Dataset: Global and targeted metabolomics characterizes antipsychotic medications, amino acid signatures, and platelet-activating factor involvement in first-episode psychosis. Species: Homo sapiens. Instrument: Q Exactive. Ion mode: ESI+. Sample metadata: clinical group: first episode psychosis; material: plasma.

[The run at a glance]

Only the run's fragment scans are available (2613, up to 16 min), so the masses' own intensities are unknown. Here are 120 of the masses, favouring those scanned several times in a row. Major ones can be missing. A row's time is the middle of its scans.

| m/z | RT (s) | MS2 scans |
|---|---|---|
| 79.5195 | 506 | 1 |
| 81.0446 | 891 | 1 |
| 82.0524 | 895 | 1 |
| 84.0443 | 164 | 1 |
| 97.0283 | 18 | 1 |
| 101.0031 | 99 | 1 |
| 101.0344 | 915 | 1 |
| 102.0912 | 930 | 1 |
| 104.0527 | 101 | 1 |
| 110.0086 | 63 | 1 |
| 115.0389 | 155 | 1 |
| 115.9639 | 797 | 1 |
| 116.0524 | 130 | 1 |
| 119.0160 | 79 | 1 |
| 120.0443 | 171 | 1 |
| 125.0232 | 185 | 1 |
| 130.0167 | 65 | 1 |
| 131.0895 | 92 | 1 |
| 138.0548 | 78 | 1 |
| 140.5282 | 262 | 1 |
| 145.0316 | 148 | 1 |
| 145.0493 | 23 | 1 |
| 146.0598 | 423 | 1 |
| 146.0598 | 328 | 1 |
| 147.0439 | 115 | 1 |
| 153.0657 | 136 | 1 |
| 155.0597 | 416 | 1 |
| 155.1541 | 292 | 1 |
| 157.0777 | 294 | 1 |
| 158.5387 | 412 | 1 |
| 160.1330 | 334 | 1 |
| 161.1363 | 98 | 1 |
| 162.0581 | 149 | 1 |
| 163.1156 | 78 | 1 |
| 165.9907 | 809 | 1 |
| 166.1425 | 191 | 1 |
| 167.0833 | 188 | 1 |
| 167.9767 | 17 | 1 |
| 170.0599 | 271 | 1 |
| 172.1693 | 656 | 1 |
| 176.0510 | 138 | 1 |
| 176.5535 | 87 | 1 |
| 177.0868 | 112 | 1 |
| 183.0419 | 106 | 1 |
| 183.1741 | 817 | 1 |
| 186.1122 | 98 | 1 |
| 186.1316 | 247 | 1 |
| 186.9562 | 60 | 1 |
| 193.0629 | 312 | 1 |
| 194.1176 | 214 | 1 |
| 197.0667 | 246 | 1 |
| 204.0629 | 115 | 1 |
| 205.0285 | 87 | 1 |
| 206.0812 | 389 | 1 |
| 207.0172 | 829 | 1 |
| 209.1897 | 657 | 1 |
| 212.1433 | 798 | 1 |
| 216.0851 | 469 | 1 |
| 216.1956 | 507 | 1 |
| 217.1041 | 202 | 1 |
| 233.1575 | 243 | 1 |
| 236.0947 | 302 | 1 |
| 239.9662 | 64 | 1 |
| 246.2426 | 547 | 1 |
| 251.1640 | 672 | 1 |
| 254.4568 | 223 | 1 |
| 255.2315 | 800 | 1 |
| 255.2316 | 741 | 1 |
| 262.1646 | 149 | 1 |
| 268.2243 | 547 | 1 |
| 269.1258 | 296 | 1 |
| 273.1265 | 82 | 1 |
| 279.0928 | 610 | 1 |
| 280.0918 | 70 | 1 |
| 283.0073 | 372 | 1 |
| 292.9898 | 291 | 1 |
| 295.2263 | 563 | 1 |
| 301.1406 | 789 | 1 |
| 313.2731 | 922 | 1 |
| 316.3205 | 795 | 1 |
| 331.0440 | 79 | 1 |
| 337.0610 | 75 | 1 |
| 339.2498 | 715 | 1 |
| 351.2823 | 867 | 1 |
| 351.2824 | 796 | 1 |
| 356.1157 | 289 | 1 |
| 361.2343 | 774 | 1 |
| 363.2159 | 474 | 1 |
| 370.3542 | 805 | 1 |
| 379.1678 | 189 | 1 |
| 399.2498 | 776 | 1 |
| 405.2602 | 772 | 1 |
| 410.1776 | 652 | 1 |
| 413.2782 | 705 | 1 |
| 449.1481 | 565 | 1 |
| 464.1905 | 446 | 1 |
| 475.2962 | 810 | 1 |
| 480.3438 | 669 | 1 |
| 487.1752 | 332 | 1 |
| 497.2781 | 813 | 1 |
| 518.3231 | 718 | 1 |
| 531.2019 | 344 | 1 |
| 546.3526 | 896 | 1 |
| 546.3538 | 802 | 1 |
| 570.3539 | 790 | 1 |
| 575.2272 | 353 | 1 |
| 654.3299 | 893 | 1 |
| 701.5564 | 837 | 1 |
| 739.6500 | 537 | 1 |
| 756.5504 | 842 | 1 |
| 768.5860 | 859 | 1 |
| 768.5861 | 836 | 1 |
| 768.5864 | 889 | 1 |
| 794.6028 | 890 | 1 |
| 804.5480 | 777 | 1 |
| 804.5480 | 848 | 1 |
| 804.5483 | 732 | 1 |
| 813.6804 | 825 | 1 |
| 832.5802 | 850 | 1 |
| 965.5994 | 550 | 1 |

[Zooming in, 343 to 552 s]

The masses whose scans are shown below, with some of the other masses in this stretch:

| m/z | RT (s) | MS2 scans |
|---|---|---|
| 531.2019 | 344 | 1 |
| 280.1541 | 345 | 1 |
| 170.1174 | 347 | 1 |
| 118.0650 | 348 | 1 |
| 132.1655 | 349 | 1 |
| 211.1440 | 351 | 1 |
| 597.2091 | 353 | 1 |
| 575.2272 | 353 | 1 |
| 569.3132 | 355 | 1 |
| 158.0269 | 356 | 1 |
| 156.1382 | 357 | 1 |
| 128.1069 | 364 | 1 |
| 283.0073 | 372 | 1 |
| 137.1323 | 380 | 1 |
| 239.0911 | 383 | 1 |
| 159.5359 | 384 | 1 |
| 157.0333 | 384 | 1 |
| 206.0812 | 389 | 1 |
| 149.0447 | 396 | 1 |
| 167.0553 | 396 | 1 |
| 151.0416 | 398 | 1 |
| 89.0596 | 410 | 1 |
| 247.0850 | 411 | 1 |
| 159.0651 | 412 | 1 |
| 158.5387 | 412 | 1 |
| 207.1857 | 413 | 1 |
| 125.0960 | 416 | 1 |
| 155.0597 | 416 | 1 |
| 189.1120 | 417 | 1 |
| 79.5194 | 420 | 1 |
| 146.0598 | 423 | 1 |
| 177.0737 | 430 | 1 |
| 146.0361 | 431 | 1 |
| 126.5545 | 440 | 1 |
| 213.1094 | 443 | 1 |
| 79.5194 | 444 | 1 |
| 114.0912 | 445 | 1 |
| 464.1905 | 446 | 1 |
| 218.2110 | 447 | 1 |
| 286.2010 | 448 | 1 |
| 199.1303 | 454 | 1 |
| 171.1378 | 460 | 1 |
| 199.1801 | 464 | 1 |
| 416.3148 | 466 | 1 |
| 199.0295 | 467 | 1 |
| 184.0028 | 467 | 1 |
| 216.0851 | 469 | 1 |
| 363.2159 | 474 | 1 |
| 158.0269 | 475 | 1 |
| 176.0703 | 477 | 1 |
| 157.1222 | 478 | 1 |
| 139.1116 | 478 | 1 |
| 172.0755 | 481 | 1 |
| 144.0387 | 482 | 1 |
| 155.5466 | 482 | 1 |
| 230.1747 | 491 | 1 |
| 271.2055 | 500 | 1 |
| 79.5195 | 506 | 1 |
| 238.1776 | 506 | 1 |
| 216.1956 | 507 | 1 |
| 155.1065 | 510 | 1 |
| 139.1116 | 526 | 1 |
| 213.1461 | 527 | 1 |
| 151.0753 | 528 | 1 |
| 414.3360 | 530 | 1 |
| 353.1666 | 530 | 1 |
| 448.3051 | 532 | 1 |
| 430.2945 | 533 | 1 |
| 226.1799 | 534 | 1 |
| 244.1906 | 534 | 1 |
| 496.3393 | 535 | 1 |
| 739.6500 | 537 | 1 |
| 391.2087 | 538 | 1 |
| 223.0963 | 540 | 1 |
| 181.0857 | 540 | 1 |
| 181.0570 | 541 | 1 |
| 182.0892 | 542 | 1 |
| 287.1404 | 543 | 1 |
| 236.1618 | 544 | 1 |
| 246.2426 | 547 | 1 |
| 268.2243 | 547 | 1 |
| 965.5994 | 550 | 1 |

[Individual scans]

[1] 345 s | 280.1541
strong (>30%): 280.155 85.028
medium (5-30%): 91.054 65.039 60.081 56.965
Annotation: Fragments: 85.028 C4H5O2+, 65.039 C5H5+, 60.081 C3H10N+. Composition C15H22NO4+; not identified further. Class: Fatty Acyls.

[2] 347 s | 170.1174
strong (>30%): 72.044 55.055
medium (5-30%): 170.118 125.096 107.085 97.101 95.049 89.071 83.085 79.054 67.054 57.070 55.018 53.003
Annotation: Assigned product ions: 72.044 C3H6NO+, 55.055 C4H7+. Level 3: related to the [M+H-H2O]+ ion of Azelaic acid, O=C(O)CCCCCCCC(=O)O, with +HN -O (-0.9840 Da). That gives C9H16NO2+. The scaffold is a hypothesis.

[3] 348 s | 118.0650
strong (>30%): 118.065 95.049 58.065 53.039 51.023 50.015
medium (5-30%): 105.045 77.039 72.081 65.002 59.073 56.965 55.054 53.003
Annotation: Assigned product ions: 53.039 C4H5+, 51.023 C4H3+. Composition C8H8N+; not identified further.

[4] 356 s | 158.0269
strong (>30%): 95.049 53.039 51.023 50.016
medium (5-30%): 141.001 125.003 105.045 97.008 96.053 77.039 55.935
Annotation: Characteristic ions: 77.039 phenyl. [M+H]+ of C6H7NO2S. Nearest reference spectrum Benzenesulfonamide, NS(=O)(=O)c1ccccc1; the fit is partial, so an isomer is as likely.

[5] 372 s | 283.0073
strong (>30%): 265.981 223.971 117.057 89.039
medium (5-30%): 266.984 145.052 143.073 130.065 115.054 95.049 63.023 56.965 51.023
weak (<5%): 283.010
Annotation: Assigned product ions: 265.981 C11H9BrNO2+, 223.971 C9H7BrNO+, 89.039 C7H5+, 63.023 C5H3+. Ion C11H12BrN2O2+, likely [M+H]+ of C11H11BrN2O2; structure open. Class: Indoles and derivatives.
Ranked candidates for C11H11BrN2O2 [M+H]+: 2-amino-3-(6-bromo-1H-indol-3-yl)propanoic acid, NC(Cc1c[nH]c2cc(Br)ccc12)C(=O)O 0.33 | 5-Bromo-tryptophan, NC(Cc1c[nH]c2ccc(Br)cc12)C(=O)O 0.22 | other 0.45

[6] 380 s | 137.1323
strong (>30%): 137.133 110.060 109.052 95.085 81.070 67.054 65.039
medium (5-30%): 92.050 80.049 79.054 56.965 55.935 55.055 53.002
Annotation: Assigned ions: 95.085 C7H11+, 81.070 C6H9+. Composition C10H17+; not identified further.

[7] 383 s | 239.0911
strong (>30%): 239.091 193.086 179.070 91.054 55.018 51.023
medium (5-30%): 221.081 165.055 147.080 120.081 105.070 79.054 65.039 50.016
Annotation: Assigned ions: 193.086 C11H13O3+, 179.070 C10H11O3+, 165.055 C9H9O3+, 91.054 C7H7+, 55.018 C3H3O+, 51.023 C4H3+. Formula only (level 4): C12H14O5, [M+H]+.

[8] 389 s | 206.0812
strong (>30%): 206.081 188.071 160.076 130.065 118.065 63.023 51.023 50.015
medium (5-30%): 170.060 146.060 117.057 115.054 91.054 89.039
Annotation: Marker ions: 130.065 indolylmethyl (quinolinium). C11H11NO3, [M+H]+: Indolelactic acid or an isomer (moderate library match). O=C(O)C(O)Cc1c[nH]c2ccccc12. Compound class: Indoles and derivatives.

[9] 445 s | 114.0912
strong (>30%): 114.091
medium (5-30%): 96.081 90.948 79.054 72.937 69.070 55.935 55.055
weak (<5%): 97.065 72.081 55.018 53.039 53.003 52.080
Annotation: Fragments: 79.054 C6H7+, 69.070 C5H9+, 55.055 C4H7+. Composition C6H12NO+; not identified further.

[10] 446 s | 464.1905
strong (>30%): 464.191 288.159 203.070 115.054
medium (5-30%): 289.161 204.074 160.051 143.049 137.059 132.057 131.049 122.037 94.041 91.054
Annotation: Ion C23H30NO9+, likely [M+H]+ of C23H29NO9; structure open. Class: Organooxygen compounds.
Ranked candidates for C23H29NO9 [M+H]+: COc1cc(C=CC=CC(=O)N2CCCCC2)ccc1OC1OC(C(=O)O)C(O)C(O)C1O (in silico) 0.22 | other 0.78

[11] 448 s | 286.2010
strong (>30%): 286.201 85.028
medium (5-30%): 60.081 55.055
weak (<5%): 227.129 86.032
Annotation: Peaks explained: 85.028 C4H5O2+, 60.081 C3H10N+. CAR 8:1, C15H27NO4, [M+H]+; acylcarnitine by its class-specific fragments. Double-bond position and branching are not determined.

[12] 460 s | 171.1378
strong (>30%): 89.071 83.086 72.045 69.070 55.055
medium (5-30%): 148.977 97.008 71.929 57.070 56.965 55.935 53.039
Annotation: Fragment formulas: 83.086 C6H11+, 69.070 C5H9+, 55.055 C4H7+. Ion C10H19O2+, likely [M+H]+ of C10H18O2; structure open.
Ranked candidates for C10H18O2 [M+H]+: non-8-enyl formate, C=CCCCCCCCOC=O 0.06 | 2,6-dimethylhept-5-enyl formate, CC(C)=CCCC(C)COC=O 0.06 | other 0.88

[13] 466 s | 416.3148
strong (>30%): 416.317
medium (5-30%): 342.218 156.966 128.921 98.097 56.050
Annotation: Fragments: 98.097 C6H12N+, 56.050 C3H6N+. Composition C26H42NO3+; not identified further.
Ranked candidates for C26H41NO3 [M+H]+: C=CCC(CC)OOC1(CC)CCCC(c2ccc(OC3CCC(N)CC3)cc2)C1 0.22 | CC(C)(C)C1CCC(Oc2ccc(C3CCN(CCCCC(=O)O)CC3)cc2)CC1 0.04 | CCOC(=O)CCCCN1CCC(c2ccc(OC3CCC(CC)CC3)cc2)CC1 0.04 | other 0.70

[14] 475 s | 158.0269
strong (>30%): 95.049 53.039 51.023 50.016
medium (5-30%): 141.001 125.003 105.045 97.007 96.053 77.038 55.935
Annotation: Fragments: 95.049 C6H7O+, 53.039 C4H5+, 51.023 C4H3+. Formula C6H7NO2S, ion [M+H]+. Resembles Benzenesulfonamide (NS(=O)(=O)c1ccccc1) but not peak for peak; possibly an isomer.

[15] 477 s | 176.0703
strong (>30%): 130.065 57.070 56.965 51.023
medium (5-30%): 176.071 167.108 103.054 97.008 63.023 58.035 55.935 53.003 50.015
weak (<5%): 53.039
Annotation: Assigned product ions: 130.065 C9H8N+, 103.054 C8H7+, 63.023 C5H3+, 53.039 C4H5+, 53.003 C3HO+, 51.023 C4H3+. Ion C10H10NO2+, likely [M+H]+ of C10H9NO2; structure open.
Ranked candidates for C10H9NO2 [M+H]+: Indole-3-acetic acid, O=C(O)Cc1c[nH]c2ccccc12 0.39 | other 0.61

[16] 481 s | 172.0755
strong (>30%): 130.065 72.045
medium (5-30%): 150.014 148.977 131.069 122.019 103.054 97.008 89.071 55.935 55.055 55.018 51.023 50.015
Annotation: Peaks explained: 130.065 C9H8N+, 103.054 C8H7+, 72.045 C3H6NO+, 55.018 C3H3O+, 51.023 C4H3+. Composition C11H10NO+; not identified further.
Ranked candidates for C11H11NO2 [M+H-H2O]+: Indole-3-propionic acid, O=C(O)CCc1c[nH]c2ccccc12 0.22 | other 0.78

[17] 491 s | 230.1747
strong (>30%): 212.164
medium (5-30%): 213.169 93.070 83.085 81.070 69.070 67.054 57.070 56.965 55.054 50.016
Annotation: Fragment formulas: 212.164 C12H22NO2+, 69.070 C5H9+, 55.054 C4H7+. Ion C12H24NO3+, likely [M+H]+ of C12H23NO3; structure open.

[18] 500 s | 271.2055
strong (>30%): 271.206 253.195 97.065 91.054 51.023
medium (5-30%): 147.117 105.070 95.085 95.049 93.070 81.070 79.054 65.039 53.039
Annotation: Composition C19H27O+; not identified further. Class: Steroids and steroid derivatives.

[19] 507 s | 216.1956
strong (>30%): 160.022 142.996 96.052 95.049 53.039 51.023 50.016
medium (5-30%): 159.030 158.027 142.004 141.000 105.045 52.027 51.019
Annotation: Composition C12H26NO2+; not identified further. Another ion of the same compound would help confirm this.

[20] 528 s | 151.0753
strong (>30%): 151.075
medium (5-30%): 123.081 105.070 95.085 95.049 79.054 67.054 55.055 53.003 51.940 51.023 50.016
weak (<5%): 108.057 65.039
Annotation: Fragment formulas: 123.081 C8H11O+, 67.054 C5H7+. Composition C9H11O2+; not identified further.

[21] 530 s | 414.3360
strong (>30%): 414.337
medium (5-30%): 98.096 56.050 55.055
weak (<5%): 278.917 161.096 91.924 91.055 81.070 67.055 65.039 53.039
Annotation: Fragments: 98.096 C6H12N+, 91.055 C7H7+, 81.070 C6H9+, 67.055 C5H7+, 56.050 C3H6N+, 55.055 C4H7+. Ion C27H44NO2+, likely [M+H]+ of C27H43NO2; structure open.
Ranked candidates for C27H43NO2 [M+H]+: Ebeiedinone, CC1CCC2C(C)C3CCC4C(CC5C4CC(=O)C4CC(O)CCC45C)C3CN2C1 0.47 | Isorubijervine, CC1CCC2C(C)C3C(CC4C5CC=C6CC(O)CCC6(C)C5CCC43CO)N2C1 0.09 | Etioline, CC1CCC(C(C)C2C(O)CC3C4CC=C5CC(O)CCC5(C)C4CCC32C)=NC1 0.04 | other 0.40

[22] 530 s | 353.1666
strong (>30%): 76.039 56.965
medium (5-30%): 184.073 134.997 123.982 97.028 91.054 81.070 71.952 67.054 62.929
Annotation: Low-mass fragments fit 97.028 C5H5O2+, 91.054 C7H7+, 81.070 C6H9+, 76.039 C2H6NO2+, 67.054 C5H7+. No formula scored well. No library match.

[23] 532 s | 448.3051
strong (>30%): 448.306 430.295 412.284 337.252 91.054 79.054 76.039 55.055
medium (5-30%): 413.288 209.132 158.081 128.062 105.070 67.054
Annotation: Fragment formulas: 430.295 C26H40NO4+, 412.284 C26H38NO3+, 337.252 C24H33O+, 91.054 C7H7+, 79.054 C6H7+, 76.039 C2H6NO2+. Composition C26H42NO5+; not identified further. Class: Steroids and steroid derivatives.

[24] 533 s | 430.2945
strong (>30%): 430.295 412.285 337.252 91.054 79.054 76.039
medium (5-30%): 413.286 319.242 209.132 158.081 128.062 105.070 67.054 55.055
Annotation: Assigned ions: 412.285 C26H38NO3+, 337.252 C24H33O+, 91.054 C7H7+, 79.054 C6H7+, 76.039 C2H6NO2+, 55.055 C4H7+. Composition C26H40NO4+; not identified further. Class: Steroids and steroid derivatives.

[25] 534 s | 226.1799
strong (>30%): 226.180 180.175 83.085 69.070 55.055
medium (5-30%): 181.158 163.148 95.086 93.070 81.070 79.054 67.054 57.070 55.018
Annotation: Assigned ions: 69.070 C5H9+, 55.055 C4H7+. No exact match. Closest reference: FA 13:1;O2 ([M+H-H2O]+ 227.1642), shifted by -0.9840 (+HN -O). Ion formula C13H24NO2+. Reads as O replaced by NH (such as acid to amide). The link is tentative.

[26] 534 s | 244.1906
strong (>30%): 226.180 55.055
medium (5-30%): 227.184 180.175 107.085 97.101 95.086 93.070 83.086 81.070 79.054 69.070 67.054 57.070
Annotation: Peaks explained: 226.180 C13H24NO2+, 83.086 C6H11+, 55.055 C4H7+. Ion C13H26NO3+, likely [M+H]+ of C13H25NO3; structure open. Class: Fatty Acyls.

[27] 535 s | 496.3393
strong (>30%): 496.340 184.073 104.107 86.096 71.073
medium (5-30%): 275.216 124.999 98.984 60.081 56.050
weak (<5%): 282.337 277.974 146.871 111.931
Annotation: Fragments: 184.073 C5H15NO4P+, 104.107 C5H14NO+, 98.984 H4O4P+, 86.096 C5H12N+, 60.081 C3H10N+, 56.050 C3H6N+. lysophosphatidylcholine; LPC 16:0; C24H50NO7P; [M+H]+.

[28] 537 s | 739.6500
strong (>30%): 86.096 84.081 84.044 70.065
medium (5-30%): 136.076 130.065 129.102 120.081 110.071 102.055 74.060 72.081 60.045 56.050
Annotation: Low-mass fragments fit 120.081 C8H10N+, 86.096 C5H12N+, 84.081 C5H10N+, 84.044 C4H6NO+, 70.065 C4H8N+. No formula scored well. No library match.

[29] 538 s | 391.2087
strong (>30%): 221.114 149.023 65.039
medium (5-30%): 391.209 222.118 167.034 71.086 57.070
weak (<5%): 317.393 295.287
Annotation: Fragment formulas: 221.114 C11H18NaO3+, 149.023 C8H5O3+, 65.039 C5H5+. Ion C20H32NaO6+, likely [M+Na]+ of C20H32O6; structure open.

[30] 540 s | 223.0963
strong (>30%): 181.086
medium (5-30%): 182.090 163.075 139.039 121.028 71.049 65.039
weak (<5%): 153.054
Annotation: Fragments: 181.086 C10H13O3+, 163.075 C10H11O2+, 139.039 C7H7O3+, 121.028 C7H5O2+, 71.049 C4H7O+, 65.039 C5H5+. Composition C12H15O4+; not identified further. Class: Fatty Acyls.

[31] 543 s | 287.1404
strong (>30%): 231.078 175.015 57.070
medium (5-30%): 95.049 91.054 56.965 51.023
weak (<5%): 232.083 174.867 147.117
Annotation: Peaks explained: 231.078 C10H16O4P+, 175.015 C6H8O4P+, 57.070 C4H9+. Ion C14H24O4P+, likely [M+H]+ of C14H23O4P; structure open.
Ranked candidates for C14H23O4P [M+H]+: (2,4-ditert-butylphenyl) dihydrogen phosphate, CC(C)(C)c1ccc(OP(=O)(O)O)c(C(C)(C)C)c1 0.33 | (3,5-ditert-butylphenyl) dihydrogen phosphate, CC(C)(C)c1cc(OP(=O)(O)O)cc(C(C)(C)C)c1 0.05 | other 0.62

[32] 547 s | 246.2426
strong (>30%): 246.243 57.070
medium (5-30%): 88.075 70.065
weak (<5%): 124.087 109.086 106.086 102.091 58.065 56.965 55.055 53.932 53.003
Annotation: Fragment formulas: 57.070 C4H9+, 55.055 C4H7+. Composition C14H32NO2+; not identified further.

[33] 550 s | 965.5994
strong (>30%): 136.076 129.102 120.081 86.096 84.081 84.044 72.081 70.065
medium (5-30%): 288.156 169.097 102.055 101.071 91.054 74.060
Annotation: Low-mass fragments fit 120.081 C8H10N+, 86.096 C5H12N+, 84.081 C5H10N+, 72.081 C4H10N+, 70.065 C4H8N+. No formula scored well. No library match.

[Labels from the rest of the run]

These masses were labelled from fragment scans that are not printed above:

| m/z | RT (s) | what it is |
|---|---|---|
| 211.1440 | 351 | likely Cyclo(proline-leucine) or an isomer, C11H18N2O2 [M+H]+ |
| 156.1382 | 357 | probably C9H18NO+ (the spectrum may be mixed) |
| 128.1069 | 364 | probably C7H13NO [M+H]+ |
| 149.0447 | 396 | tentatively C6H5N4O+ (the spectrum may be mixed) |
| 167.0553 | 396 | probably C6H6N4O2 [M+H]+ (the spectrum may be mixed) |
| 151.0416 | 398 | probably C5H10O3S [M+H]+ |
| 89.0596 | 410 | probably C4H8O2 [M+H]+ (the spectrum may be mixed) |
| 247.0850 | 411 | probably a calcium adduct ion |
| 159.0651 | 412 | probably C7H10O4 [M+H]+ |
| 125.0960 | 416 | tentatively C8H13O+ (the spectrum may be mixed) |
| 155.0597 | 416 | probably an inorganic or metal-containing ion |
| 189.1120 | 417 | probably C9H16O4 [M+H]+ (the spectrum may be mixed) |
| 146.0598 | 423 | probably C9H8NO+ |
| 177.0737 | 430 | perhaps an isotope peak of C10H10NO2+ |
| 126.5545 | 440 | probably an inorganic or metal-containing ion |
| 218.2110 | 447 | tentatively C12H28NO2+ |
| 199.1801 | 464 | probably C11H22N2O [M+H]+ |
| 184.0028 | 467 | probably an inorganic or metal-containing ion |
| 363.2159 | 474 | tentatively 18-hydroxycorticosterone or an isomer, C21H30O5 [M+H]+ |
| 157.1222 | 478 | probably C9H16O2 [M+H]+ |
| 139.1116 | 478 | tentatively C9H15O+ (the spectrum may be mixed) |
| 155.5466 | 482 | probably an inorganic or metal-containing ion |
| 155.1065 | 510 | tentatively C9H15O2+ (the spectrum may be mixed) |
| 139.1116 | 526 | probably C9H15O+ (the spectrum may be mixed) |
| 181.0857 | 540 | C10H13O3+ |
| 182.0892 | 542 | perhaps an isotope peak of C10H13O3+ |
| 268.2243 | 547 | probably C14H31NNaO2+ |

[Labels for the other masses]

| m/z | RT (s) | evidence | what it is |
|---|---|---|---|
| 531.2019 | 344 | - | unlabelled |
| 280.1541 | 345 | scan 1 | C15H22NO4+ |
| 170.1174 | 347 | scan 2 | C9H16NO2+ |
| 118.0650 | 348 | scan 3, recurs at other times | C8H8N+ (perhaps background, or a peak's tail) |
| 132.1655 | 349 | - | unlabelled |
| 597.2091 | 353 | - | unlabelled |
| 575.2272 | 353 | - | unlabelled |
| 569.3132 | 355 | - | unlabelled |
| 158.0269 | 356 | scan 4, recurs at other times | tentatively Benzenesulfonamide or an isomer, C6H7NO2S [M+H]+ (perhaps background, or a peak's tail) |
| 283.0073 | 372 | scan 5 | probably C11H11BrN2O2 [M+H]+ |
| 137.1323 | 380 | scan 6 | C10H17+ |
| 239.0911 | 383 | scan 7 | probably C12H14O5 [M+H]+ |
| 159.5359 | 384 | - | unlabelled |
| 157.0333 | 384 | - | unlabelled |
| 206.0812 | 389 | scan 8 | tentatively Indolelactic acid or an isomer, C11H11NO3 [M+H]+ |
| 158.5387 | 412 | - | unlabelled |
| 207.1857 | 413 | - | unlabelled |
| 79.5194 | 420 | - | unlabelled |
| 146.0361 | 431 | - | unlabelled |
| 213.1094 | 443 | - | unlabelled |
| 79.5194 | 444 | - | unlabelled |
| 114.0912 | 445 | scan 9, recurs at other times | C6H12NO+ (perhaps background, or a peak's tail) |
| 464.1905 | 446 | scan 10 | probably C23H29NO9 [M+H]+ |
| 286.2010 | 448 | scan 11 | CAR 8:1, C15H27NO4 [M+H]+ |
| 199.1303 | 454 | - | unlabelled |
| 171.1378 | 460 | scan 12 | probably C10H18O2 [M+H]+ |
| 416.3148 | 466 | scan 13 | C26H42NO3+ |
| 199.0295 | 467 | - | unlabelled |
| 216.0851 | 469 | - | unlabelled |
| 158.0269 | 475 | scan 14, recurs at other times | tentatively Benzenesulfonamide or an isomer, C6H7NO2S [M+H]+ (perhaps background, or a peak's tail) |
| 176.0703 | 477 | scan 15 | probably C10H9NO2 [M+H]+ |
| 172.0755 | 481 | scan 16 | C11H10NO+ |
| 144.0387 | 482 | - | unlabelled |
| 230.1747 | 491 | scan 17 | probably C12H23NO3 [M+H]+ |
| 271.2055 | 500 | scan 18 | C19H27O+ |
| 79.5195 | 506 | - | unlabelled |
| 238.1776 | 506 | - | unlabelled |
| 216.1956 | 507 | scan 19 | probably C12H26NO2+ |
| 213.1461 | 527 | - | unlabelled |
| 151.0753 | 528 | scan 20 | C9H11O2+ |
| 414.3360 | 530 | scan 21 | probably C27H43NO2 [M+H]+ |
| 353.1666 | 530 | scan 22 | unlabelled |
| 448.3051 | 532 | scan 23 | C26H42NO5+ |
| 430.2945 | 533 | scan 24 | C26H40NO4+ |
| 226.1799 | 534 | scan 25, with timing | probably [M+H-H2O]+ of the molecule that gives 244.1906 (C13H25NO3) |
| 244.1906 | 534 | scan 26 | probably C13H25NO3 [M+H]+ |
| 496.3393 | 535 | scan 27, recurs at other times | LPC 16:0, C24H50NO7P [M+H]+ (perhaps background, or a peak's tail) |
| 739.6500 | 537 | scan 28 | unlabelled |
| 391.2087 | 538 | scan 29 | probably C20H32O6 [M+Na]+ |
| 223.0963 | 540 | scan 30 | C12H15O4+ |
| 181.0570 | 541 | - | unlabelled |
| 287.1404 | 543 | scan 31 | probably C14H23O4P [M+H]+ |
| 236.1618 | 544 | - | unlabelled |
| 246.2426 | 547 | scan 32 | C14H32NO2+ |
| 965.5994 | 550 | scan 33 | unlabelled |

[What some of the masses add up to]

- At 534 s, 2 masses probably come from one molecule, C13H25NO3: 244.1906 [M+H]+ and 226.1799 [M+H-H2O]+.